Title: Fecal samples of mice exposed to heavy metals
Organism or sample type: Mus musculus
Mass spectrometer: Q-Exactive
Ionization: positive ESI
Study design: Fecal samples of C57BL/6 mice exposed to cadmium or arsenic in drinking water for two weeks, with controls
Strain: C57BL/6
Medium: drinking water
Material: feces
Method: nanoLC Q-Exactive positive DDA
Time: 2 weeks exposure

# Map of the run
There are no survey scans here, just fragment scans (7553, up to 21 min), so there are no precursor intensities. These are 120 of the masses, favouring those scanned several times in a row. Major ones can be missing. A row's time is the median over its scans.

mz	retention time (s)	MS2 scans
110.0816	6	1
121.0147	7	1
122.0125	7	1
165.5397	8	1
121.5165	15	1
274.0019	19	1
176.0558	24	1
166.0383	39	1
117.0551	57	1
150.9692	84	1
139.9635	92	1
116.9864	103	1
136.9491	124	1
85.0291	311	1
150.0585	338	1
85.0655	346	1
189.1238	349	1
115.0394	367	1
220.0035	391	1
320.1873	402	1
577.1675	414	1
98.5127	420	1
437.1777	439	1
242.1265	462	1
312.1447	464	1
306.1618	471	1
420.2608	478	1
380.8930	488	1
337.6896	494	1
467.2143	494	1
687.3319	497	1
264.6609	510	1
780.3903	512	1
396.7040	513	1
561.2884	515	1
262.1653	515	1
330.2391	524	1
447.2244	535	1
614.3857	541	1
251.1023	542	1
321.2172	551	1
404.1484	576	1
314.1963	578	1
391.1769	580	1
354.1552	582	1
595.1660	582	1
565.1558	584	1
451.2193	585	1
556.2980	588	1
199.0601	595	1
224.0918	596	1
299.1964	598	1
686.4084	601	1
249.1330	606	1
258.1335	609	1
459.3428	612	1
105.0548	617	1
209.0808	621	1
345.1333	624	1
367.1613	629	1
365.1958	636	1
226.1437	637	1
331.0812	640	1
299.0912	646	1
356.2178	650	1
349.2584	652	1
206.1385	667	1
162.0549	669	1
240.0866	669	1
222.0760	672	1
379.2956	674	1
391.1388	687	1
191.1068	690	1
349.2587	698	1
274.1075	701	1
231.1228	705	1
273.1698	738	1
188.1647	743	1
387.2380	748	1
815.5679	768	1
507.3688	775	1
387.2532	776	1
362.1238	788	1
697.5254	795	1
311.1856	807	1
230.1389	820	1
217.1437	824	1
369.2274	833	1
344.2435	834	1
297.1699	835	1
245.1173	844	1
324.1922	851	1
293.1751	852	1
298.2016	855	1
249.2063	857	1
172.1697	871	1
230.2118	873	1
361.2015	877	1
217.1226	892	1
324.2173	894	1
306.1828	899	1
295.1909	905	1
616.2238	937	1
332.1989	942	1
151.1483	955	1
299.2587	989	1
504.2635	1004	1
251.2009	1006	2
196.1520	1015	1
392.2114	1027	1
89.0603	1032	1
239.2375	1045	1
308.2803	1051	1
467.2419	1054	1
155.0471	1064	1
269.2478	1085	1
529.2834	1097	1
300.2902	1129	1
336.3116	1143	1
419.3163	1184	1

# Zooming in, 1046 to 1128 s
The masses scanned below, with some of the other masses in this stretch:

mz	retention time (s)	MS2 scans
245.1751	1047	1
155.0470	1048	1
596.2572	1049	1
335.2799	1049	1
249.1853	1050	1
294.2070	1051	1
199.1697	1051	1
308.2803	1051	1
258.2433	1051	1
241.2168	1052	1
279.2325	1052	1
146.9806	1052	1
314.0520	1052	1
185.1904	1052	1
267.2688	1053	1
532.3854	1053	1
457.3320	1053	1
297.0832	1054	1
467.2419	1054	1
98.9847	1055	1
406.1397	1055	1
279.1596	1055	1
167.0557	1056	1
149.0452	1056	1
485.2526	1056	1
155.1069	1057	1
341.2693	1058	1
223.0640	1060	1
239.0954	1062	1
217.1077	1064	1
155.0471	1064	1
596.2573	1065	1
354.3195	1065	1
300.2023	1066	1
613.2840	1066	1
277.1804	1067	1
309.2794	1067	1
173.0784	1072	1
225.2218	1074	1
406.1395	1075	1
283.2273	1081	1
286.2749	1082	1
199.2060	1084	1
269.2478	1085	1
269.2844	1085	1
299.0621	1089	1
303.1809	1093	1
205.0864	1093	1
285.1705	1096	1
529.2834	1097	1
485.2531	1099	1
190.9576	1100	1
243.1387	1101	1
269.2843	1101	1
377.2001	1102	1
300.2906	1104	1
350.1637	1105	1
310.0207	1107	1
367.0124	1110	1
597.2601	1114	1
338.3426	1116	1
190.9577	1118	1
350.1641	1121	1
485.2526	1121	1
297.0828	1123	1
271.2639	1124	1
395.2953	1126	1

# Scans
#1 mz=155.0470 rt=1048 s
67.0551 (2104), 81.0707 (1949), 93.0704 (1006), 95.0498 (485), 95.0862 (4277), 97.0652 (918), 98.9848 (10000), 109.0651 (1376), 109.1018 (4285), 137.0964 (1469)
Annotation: Mass differences fit C4H8 to 98.9848. Low-mass fragments fit 67.0551 C5H7+. Formula: undetermined. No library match.

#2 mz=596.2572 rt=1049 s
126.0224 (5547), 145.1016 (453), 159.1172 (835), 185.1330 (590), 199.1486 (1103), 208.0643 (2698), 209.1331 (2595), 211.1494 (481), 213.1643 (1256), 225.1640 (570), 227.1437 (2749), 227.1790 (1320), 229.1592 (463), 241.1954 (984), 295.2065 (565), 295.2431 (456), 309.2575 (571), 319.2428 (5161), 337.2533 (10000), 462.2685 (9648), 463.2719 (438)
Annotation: Tentatively 3-Sulfocholyltaurine, CC(CCC(=O)NCCS(=O)(=O)O)C1CCC2C3C(O)CC4CC(OS(=O)(=O)O)CCC4(C)C3CC(O)C12C or a related isomer (C26H45NO10S2, [M+H]+). Class: Steroids and steroid derivatives.
Structure candidates for C26H45NO10S2 [M+H]+, most likely first:
- 3-Sulfocholyltaurine, CC(CCC(=O)NCCS(=O)(=O)O)C1CCC2C3C(O)CC4CC(OS(=O)(=O)O)CCC4(C)C3CC(O)C12C: 40%
- CC(CCC(=O)NCCS(=O)(=O)O)C1CCC2C3C(OS(=O)(=O)O)CC4CC(O)CCC4(C)C3CC(O)C12C: 13%
- CC(CCC(=O)NCCS(=O)(=O)O)C1CCC2C3C(OS(=O)(=O)O)C(O)C4CC(O)CCC4(C)C3CCC12C: 6%
- none of these: 41%
Peak formulas, by exact mass:
- 126.0224: C2H8NO3S+
- 145.1016: C11H13+
- 159.1172: C12H15+
- 185.1330: C14H17+
- 199.1486: C15H19+
- 208.0643: C7H14NO4S+
- 209.1331: C16H17+
- 211.1494: C16H19+
- 213.1643: C16H21+
- 225.1640: C17H21+
- 227.1437: C16H19O+
- 229.1592: C16H21O+
- 241.1954: C18H25+
- 295.2065: C21H27O+
- 295.2431: C22H31+
- 309.2575: C23H33+
- 319.2428: C24H31+
- 337.2533: C24H33O+

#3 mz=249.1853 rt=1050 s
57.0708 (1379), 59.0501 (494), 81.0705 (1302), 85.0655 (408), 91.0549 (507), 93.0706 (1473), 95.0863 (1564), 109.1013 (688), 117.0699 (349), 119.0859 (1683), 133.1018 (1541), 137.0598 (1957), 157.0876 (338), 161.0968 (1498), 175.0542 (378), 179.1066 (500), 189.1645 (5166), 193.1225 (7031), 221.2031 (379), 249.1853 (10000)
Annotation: Ion C16H25O2+, likely [M+H]+ of C16H24O2; structure open.
Peak formulas, by exact mass:
- 57.0708: C4H9+
- 59.0501: C3H7O+
- 81.0705: C6H9+
- 85.0655: C5H9O+
- 91.0549: C7H7+
- 93.0706: C7H9+
- 95.0863: C7H11+
- 109.1013: C8H13+
- 117.0699: C9H9+
- 119.0859: C9H11+
- 133.1018: C10H13+
- 137.0598: C8H9O2+
- 161.0968: C11H13O+
- 179.1066: C11H15O2+
- 189.1645: C14H21+
- 193.1225: C12H17O2+
- 249.1853: precursor

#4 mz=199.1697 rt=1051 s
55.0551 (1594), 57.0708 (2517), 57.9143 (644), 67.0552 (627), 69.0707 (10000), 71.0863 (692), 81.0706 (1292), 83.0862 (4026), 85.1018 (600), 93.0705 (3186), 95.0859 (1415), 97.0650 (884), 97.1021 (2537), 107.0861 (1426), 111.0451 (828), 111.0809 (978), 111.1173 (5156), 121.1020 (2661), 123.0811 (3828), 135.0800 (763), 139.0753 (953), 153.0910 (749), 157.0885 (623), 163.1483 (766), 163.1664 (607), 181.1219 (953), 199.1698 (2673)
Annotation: Ion C12H23O2+, likely [M+H]+ of C12H22O2; structure open.
Peak formulas, by exact mass:
- 55.0551: C4H7+
- 57.0708: C4H9+
- 67.0552: C5H7+
- 69.0707: C5H9+
- 71.0863: C5H11+
- 81.0706: C6H9+
- 83.0862: C6H11+
- 85.1018: C6H13+
- 93.0705: C7H9+
- 95.0859: C7H11+
- 97.0650: C6H9O+
- 97.1021: C7H13+
- 107.0861: C8H11+
- 111.0809: C7H11O+
- 111.1173: C8H15+
- 121.1020: C9H13+
- 163.1483: C12H19+
- 199.1698: precursor

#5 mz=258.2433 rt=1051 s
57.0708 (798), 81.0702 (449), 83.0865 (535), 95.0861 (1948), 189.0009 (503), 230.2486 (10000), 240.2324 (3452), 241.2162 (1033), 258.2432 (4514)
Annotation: The ion is C15H32NO2+.
Peak formulas, by exact mass:
- 57.0708: C4H9+
- 81.0702: C6H9+
- 83.0865: C6H11+
- 95.0861: C7H11+
- 230.2486: C14H32NO+
- 240.2324: C15H30NO+
- 241.2162: C15H29O2+
- 258.2432: precursor

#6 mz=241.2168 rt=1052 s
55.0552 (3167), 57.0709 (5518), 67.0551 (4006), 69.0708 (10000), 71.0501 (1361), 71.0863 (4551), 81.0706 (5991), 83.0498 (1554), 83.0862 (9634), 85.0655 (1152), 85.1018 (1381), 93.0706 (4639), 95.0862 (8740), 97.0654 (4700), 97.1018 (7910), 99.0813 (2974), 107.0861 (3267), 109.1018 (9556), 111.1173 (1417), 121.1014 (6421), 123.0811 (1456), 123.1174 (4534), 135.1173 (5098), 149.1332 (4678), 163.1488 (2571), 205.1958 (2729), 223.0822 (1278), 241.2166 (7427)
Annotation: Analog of FA 16:1; mass difference -14.0157, -CH2. 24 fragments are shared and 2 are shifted. So [M+H]+ of C15H28O2. Likely change: one CH2 fewer (demethylated form or lower homolog). The link is tentative.
Peak formulas, by exact mass:
- 55.0552: C4H7+
- 57.0709: C4H9+
- 67.0551: C5H7+
- 69.0708: C5H9+
- 71.0501: C4H7O+
- 71.0863: C5H11+
- 81.0706: C6H9+
- 83.0498: C5H7O+
- 83.0862: C6H11+
- 85.0655: C5H9O+
- 85.1018: C6H13+
- 93.0706: C7H9+
- 95.0862: C7H11+
- 97.0654: C6H9O+
- 97.1018: C7H13+
- 99.0813: C6H11O+
- 107.0861: C8H11+
- 109.1018: C8H13+
- 111.1173: C8H15+
- 121.1014: C9H13+
- 123.1174: C9H15+
- 163.1488: C12H19+
- 241.2166: precursor

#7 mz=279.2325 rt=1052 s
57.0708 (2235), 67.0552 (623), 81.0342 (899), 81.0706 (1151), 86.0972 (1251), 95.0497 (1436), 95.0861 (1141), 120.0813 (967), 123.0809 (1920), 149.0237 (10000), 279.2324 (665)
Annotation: Low-mass fragments fit 95.0861 C7H11+, 95.0497 C6H7O+, 86.0972 C5H12N+, 81.0706 C6H9+, 81.0342 C5H5O+, 67.0552 C5H7+, 57.0708 C4H9+. Formula: undetermined. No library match.

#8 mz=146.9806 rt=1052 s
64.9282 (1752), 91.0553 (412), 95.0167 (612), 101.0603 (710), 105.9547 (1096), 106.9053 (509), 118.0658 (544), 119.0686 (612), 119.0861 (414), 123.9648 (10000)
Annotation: Reads as inorganic or metal-containing ion.

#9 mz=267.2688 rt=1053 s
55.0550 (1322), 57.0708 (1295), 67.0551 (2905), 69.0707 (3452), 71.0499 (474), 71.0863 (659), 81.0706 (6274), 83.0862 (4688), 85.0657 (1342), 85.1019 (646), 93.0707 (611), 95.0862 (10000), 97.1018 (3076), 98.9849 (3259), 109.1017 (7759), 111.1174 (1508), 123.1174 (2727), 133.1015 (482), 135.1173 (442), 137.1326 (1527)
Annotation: A weak lead: FOH 18:2, C18H34O, [M+H]+.
Peak formulas, by exact mass:
- 55.0550: C4H7+
- 57.0708: C4H9+
- 67.0551: C5H7+
- 69.0707: C5H9+
- 71.0499: C4H7O+
- 71.0863: C5H11+
- 81.0706: C6H9+
- 83.0862: C6H11+
- 85.0657: C5H9O+
- 85.1019: C6H13+
- 93.0707: C7H9+
- 95.0862: C7H11+
- 97.1018: C7H13+
- 109.1017: C8H13+
- 111.1174: C8H15+
- 123.1174: C9H15+
- 135.1173: C10H15+
- 137.1326: C10H17+

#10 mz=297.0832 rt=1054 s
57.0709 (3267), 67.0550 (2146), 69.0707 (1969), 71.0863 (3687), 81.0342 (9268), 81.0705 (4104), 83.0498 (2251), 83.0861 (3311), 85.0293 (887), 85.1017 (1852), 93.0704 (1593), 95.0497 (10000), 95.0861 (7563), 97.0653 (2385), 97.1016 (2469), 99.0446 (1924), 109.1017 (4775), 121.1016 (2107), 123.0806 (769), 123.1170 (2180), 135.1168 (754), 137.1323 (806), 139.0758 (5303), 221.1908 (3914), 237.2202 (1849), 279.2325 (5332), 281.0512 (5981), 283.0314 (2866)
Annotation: Low-mass fragments fit 99.0446 C5H7O2+, 97.0653 C6H9O+, 95.0861 C7H11+, 95.0497 C6H7O+, 93.0704 C7H9+, 85.1017 C6H13+, 85.0293 C4H5O2+, 83.0861 C6H11+, 83.0498 C5H7O+, 81.0705 C6H9+, 81.0342 C5H5O+, 71.0863 C5H11+, 69.0707 C5H9+, 67.0550 C5H7+, 57.0709 C4H9+. Formula: undetermined. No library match.

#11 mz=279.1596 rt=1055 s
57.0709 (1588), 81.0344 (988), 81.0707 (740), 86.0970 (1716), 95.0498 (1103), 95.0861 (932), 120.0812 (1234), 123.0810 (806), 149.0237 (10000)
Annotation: Low-mass fragments fit 123.0810 C8H11O+, 120.0812 C8H10N+, 95.0861 C7H11+, 95.0498 C6H7O+, 86.0970 C5H12N+, 81.0707 C6H9+, 81.0344 C5H5O+, 57.0709 C4H9+. Formula: undetermined. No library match.

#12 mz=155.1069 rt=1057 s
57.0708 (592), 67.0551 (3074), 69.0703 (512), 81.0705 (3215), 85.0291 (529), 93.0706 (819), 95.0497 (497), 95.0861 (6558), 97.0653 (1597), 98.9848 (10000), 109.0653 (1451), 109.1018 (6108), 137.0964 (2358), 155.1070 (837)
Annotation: Ion C9H15O2+, likely [M+H]+ of C9H14O2; structure open.
Peak formulas, by exact mass:
- 57.0708: C4H9+
- 67.0551: C5H7+
- 69.0703: C5H9+
- 81.0705: C6H9+
- 85.0291: C4H5O2+
- 93.0706: C7H9+
- 95.0497: C6H7O+
- 95.0861: C7H11+
- 97.0653: C6H9O+
- 109.0653: C7H9O+
- 109.1018: C8H13+
- 137.0964: C9H13O+
- 155.1070: precursor

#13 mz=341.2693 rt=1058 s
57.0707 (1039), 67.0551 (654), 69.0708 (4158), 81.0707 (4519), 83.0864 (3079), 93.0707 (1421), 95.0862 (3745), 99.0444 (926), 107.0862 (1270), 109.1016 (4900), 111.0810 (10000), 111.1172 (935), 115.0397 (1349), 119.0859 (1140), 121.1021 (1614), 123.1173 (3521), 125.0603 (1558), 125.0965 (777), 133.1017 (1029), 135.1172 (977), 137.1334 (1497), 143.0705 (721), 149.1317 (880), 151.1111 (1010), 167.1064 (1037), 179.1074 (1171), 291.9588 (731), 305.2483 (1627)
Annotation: Level 3: related to FA 18:2;O, with +C2H4O (+44.0262 Da). 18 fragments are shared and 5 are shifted. Formula C20H36O4, [M+H]+. The scaffold is a hypothesis.
Peak formulas, by exact mass:
- 57.0707: C4H9+
- 67.0551: C5H7+
- 69.0708: C5H9+
- 81.0707: C6H9+
- 83.0864: C6H11+
- 93.0707: C7H9+
- 95.0862: C7H11+
- 99.0444: C5H7O2+
- 107.0862: C8H11+
- 109.1016: C8H13+
- 111.0810: C7H11O+
- 111.1172: C8H15+
- 119.0859: C9H11+
- 121.1021: C9H13+
- 123.1173: C9H15+
- 125.0965: C8H13O+
- 133.1017: C10H13+
- 135.1172: C10H15+
- 137.1334: C10H17+
- 179.1074: C11H15O2+
- 305.2483: C20H33O2+

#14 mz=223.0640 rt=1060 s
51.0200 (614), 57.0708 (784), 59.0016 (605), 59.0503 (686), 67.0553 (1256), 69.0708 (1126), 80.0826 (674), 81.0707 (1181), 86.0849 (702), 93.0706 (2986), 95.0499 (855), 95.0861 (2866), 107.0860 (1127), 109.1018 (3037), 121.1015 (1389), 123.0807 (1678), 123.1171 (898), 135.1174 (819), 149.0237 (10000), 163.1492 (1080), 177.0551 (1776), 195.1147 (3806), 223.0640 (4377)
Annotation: Low-mass fragments fit 107.0860 C8H11+, 95.0861 C7H11+, 95.0499 C6H7O+, 93.0706 C7H9+, 81.0707 C6H9+, 69.0708 C5H9+, 67.0553 C5H7+, 57.0708 C4H9+. Formula: undetermined. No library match.

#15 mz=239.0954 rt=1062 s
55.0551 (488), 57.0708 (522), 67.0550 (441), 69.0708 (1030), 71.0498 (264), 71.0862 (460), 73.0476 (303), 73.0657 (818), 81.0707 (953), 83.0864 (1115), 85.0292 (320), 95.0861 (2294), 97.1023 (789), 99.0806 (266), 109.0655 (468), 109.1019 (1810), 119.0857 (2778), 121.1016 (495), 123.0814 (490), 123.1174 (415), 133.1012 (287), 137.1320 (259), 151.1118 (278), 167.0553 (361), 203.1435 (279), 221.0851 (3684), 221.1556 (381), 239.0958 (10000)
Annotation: Likely magnesium adduct ion: MgC11H19O2S+. May be an in-source fragment.

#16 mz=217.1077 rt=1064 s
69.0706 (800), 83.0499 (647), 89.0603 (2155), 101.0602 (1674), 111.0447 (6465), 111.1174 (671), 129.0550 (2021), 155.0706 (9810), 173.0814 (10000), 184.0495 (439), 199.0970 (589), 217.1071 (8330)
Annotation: [M+H]+ of C10H16O5; best candidate, uncertain: Lactone G (AA-DEG), O=C1CCCCC(=O)OCCOCCO1.
Structure candidates for C10H16O5 [M+H]+, most likely first:
- Lactone G (AA-DEG), O=C1CCCCC(=O)OCCOCCO1: 61%
- none of these: 39%
Peak formulas, by exact mass:
- 69.0706: C5H9+
- 83.0499: C5H7O+
- 89.0603: C4H9O2+
- 101.0602: C5H9O2+
- 111.0447: C6H7O2+
- 111.1174: C8H15+
- 129.0550: C6H9O3+
- 155.0706: C8H11O3+
- 173.0814: C8H13O4+
- 199.0970: C10H15O4+
- 217.1071: precursor

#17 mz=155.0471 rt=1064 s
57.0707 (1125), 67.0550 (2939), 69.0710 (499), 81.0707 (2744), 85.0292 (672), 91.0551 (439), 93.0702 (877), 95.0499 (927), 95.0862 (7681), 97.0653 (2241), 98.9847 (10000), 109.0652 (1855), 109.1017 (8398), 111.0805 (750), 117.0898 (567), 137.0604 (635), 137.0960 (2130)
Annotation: Mass differences fit C4H8 to 98.9847, H3PO4 to 57.0707. Low-mass fragments fit 85.0292 C4H5O2+, 67.0550 C5H7+, 57.0707 C4H9+. Formula: undetermined. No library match.

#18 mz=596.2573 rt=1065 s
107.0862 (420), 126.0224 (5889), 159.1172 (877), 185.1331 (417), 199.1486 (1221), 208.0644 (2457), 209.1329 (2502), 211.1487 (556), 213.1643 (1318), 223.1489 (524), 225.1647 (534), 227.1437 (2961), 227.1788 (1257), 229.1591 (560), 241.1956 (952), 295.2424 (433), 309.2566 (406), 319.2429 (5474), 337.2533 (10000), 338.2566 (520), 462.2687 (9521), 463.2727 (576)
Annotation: Tentatively 3-Sulfocholyltaurine, CC(CCC(=O)NCCS(=O)(=O)O)C1CCC2C3C(O)CC4CC(OS(=O)(=O)O)CCC4(C)C3CC(O)C12C or a related isomer (C26H45NO10S2, [M+H]+). Class: Steroids and steroid derivatives.
Structure candidates for C26H45NO10S2 [M+H]+, most likely first:
- 3-Sulfocholyltaurine, CC(CCC(=O)NCCS(=O)(=O)O)C1CCC2C3C(O)CC4CC(OS(=O)(=O)O)CCC4(C)C3CC(O)C12C: 40%
- CC(CCC(=O)NCCS(=O)(=O)O)C1CCC2C3C(OS(=O)(=O)O)CC4CC(O)CCC4(C)C3CC(O)C12C: 13%
- CC(CCC(=O)NCCS(=O)(=O)O)C1CCC2C3C(OS(=O)(=O)O)C(O)C4CC(O)CCC4(C)C3CCC12C: 6%
- none of these: 41%
Peak formulas, by exact mass:
- 107.0862: C8H11+
- 126.0224: C2H8NO3S+
- 159.1172: C12H15+
- 185.1331: C14H17+
- 199.1486: C15H19+
- 208.0644: C7H14NO4S+
- 209.1329: C16H17+
- 211.1487: C16H19+
- 213.1643: C16H21+
- 223.1489: C17H19+
- 225.1647: C17H21+
- 227.1437: C16H19O+
- 229.1591: C16H21O+
- 241.1956: C18H25+
- 295.2424: C22H31+
- 319.2429: C24H31+
- 337.2533: C24H33O+

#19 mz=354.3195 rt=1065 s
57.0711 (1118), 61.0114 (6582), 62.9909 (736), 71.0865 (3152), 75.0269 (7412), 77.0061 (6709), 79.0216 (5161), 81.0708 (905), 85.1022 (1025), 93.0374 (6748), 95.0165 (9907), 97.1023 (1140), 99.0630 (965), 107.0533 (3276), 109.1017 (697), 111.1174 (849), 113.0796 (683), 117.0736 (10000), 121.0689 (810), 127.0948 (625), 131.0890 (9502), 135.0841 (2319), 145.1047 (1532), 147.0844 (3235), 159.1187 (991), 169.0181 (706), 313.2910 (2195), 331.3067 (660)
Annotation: Low-mass fragments fit 111.1174 C8H15+, 109.1017 C8H13+, 97.1023 C7H13+, 85.1022 C6H13+, 81.0708 C6H9+, 71.0865 C5H11+. Formula: undetermined. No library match.

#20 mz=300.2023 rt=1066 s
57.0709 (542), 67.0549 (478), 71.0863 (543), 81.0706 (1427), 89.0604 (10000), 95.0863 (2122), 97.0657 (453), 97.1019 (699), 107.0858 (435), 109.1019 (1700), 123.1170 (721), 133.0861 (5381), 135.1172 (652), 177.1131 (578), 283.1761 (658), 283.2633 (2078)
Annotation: [M+NH4]+ of C12H26O7, probably Hexaethylene glycol, OCCOCCOCCOCCOCCOCCO. Class: Organooxygen compounds.
Structure candidates for C12H26O7 [M+NH4]+, most likely first:
- Hexaethylene glycol, OCCOCCOCCOCCOCCOCCO: 89%
- none of these: 11%
Peak formulas, by exact mass:
- 57.0709: C4H9+
- 67.0549: C5H7+
- 71.0863: C5H11+
- 81.0706: C6H9+
- 89.0604: C4H9O2+ (*CCOCCO)
- 95.0863: C7H11+
- 97.0657: C6H9O+
- 97.1019: C7H13+
- 107.0858: C8H11+
- 109.1019: C8H13+
- 123.1170: C9H15+
- 133.0861: C6H13O3+ (*CCOCCOCCO)
- 135.1172: C10H15+
- 283.1761: C12H27O7+

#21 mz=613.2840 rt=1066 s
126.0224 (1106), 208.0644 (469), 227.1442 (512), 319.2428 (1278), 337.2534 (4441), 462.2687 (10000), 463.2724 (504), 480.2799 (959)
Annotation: Tentatively 3-Sulfocholyltaurine, CC(CCC(=O)NCCS(=O)(=O)O)C1CCC2C3C(O)CC4CC(OS(=O)(=O)O)CCC4(C)C3CC(O)C12C or a related isomer (C26H45NO10S2, [M+NH4]+). Class: Steroids and steroid derivatives.
Structure candidates for C26H45NO10S2 [M+NH4]+, most likely first:
- 3-Sulfocholyltaurine, CC(CCC(=O)NCCS(=O)(=O)O)C1CCC2C3C(O)CC4CC(OS(=O)(=O)O)CCC4(C)C3CC(O)C12C: 28%
- CC(CCC(=O)NCCS(=O)(=O)O)C1CCC2C3C(OS(=O)(=O)O)CC4CC(O)CCC4(C)C3CC(O)C12C: 14%
- CC(CCC(=O)NCCS(=O)(=O)O)C1CCC2C3C(O)CC4CC(O)CCC4(C)C3CC(OS(=O)(=O)O)C12C (in silico): 3%
- none of these: 55%
Peak formulas, by exact mass:
- 126.0224: C2H8NO3S+
- 208.0644: C7H14NO4S+
- 227.1442: C16H19O+

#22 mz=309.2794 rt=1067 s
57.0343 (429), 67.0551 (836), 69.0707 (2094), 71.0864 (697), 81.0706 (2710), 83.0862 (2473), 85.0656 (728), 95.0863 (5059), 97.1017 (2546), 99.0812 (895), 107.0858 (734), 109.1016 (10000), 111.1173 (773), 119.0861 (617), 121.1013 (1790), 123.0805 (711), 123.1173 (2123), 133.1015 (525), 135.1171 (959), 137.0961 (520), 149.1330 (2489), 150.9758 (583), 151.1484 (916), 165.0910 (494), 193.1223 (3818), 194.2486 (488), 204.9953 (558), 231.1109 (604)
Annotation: The ion is C20H37O2+.
Peak formulas, by exact mass:
- 57.0343: C3H5O+
- 67.0551: C5H7+
- 69.0707: C5H9+
- 71.0864: C5H11+
- 81.0706: C6H9+
- 83.0862: C6H11+
- 85.0656: C5H9O+
- 95.0863: C7H11+
- 97.1017: C7H13+
- 99.0812: C6H11O+
- 107.0858: C8H11+
- 109.1016: C8H13+
- 111.1173: C8H15+
- 119.0861: C9H11+
- 121.1013: C9H13+
- 123.0805: C8H11O+
- 123.1173: C9H15+
- 133.1015: C10H13+
- 135.1171: C10H15+
- 137.0961: C9H13O+
- 149.1330: C11H17+
- 151.1484: C11H19+

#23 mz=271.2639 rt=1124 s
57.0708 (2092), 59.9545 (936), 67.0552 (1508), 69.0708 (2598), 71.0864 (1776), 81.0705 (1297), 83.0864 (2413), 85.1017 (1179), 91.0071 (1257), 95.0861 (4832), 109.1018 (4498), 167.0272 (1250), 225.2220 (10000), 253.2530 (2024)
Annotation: Ion C17H35O2+, likely [M+H]+ of C17H34O2; structure open.
Peak formulas, by exact mass:
- 57.0708: C4H9+
- 67.0552: C5H7+
- 69.0708: C5H9+
- 71.0864: C5H11+
- 81.0705: C6H9+
- 83.0864: C6H11+
- 85.1017: C6H13+
- 95.0861: C7H11+
- 109.1018: C8H13+
- 225.2220: C15H29O+
- 253.2530: C17H33O+

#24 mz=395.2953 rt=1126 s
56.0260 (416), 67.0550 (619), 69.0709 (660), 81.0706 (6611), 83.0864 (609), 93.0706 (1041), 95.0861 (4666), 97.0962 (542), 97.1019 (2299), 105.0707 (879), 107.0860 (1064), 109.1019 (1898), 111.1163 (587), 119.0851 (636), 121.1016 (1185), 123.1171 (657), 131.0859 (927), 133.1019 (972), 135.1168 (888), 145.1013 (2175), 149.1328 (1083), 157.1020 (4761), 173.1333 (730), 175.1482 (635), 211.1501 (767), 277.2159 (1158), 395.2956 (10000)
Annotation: The ion is C27H39O2+. Class: Steroids and steroid derivatives.
Peak formulas, by exact mass:
- 67.0550: C5H7+
- 69.0709: C5H9+
- 81.0706: C6H9+
- 83.0864: C6H11+
- 93.0706: C7H9+
- 95.0861: C7H11+
- 97.1019: C7H13+
- 105.0707: C8H9+
- 107.0860: C8H11+
- 109.1019: C8H13+
- 119.0851: C9H11+
- 121.1016: C9H13+
- 123.1171: C9H15+
- 131.0859: C10H11+
- 133.1019: C10H13+
- 135.1168: C10H15+
- 145.1013: C11H13+
- 149.1328: C11H17+
- 157.1020: C12H13+
- 173.1333: C13H17+
- 175.1482: C13H19+
- 211.1501: C16H19+
- 395.2956: precursor

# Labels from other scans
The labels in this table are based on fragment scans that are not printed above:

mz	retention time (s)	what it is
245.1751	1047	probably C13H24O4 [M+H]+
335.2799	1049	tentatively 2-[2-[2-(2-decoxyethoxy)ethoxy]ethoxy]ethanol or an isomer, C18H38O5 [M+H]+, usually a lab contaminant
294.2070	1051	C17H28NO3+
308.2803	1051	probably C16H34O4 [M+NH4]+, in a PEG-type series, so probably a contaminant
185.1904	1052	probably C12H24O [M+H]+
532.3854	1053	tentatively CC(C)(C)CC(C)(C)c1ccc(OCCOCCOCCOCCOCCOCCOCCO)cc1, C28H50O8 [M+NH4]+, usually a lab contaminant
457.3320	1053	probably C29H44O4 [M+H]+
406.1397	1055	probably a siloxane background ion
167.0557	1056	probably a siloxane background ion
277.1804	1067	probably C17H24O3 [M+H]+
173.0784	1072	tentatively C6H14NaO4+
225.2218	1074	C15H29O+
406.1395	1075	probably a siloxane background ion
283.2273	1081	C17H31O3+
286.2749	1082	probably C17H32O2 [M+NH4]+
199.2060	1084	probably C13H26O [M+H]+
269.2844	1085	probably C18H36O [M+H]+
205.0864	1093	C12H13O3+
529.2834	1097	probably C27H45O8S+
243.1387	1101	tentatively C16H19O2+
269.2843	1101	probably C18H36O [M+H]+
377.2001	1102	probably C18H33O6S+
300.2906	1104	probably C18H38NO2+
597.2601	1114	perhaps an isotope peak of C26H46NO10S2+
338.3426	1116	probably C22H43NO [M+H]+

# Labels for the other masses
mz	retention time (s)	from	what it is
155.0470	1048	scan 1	unknown
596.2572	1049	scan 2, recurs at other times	tentatively 3-Sulfocholyltaurine or an isomer, C26H45NO10S2 [M+H]+ (perhaps background, or a peak's tail)
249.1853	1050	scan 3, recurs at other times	probably C16H24O2 [M+H]+ (perhaps background, or a peak's tail)
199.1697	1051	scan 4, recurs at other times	probably C12H22O2 [M+H]+ (perhaps background, or a peak's tail)
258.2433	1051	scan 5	C15H32NO2+
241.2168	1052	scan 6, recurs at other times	probably C15H28O2 [M+H]+ (perhaps background, or a peak's tail)
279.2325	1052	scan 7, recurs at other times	unknown (perhaps background, or a peak's tail)
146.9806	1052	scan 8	probably an inorganic or metal-containing ion
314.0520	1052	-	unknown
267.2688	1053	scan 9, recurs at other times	tentatively FOH 18:2, C18H34O [M+H]+ (perhaps background, or a peak's tail)
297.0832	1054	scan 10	unknown
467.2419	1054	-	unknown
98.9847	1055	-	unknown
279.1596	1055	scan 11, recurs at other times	unknown (perhaps background, or a peak's tail)
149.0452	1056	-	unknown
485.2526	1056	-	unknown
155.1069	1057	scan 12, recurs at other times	probably C9H14O2 [M+H]+ (perhaps background, or a peak's tail)
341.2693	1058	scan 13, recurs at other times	probably C20H36O4 [M+H]+ (perhaps background, or a peak's tail)
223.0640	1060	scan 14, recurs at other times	unknown (perhaps background, or a peak's tail)
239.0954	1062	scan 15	probably a magnesium adduct ion
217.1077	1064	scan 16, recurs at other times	tentatively Lactone G (AA-DEG), C10H16O5 [M+H]+, usually a lab contaminant (perhaps background, or a peak's tail)
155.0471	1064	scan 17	unknown
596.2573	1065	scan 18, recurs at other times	tentatively 3-Sulfocholyltaurine or an isomer, C26H45NO10S2 [M+H]+ (perhaps background, or a peak's tail)
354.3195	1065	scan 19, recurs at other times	unknown (perhaps background, or a peak's tail)
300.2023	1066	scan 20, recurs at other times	likely Hexaethylene glycol, C12H26O7 [M+NH4]+, usually a lab contaminant (perhaps background, or a peak's tail)
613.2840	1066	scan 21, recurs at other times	tentatively 3-Sulfocholyltaurine or an isomer, C26H45NO10S2 [M+NH4]+ (perhaps background, or a peak's tail)
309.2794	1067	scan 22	C20H37O2+
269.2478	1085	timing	probably [M+H]+ of the molecule that gives 286.2749 (C17H32O2)
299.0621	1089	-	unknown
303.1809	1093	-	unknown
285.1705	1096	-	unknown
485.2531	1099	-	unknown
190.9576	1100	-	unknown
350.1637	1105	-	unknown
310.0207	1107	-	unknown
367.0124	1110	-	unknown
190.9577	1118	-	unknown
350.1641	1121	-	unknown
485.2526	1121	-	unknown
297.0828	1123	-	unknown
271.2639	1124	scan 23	probably C17H34O2 [M+H]+
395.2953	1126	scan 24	C27H39O2+

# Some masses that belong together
- At 1082 s, 2 masses probably come from one molecule, C17H32O2: 286.2749 [M+NH4]+ and 269.2478 [M+H]+.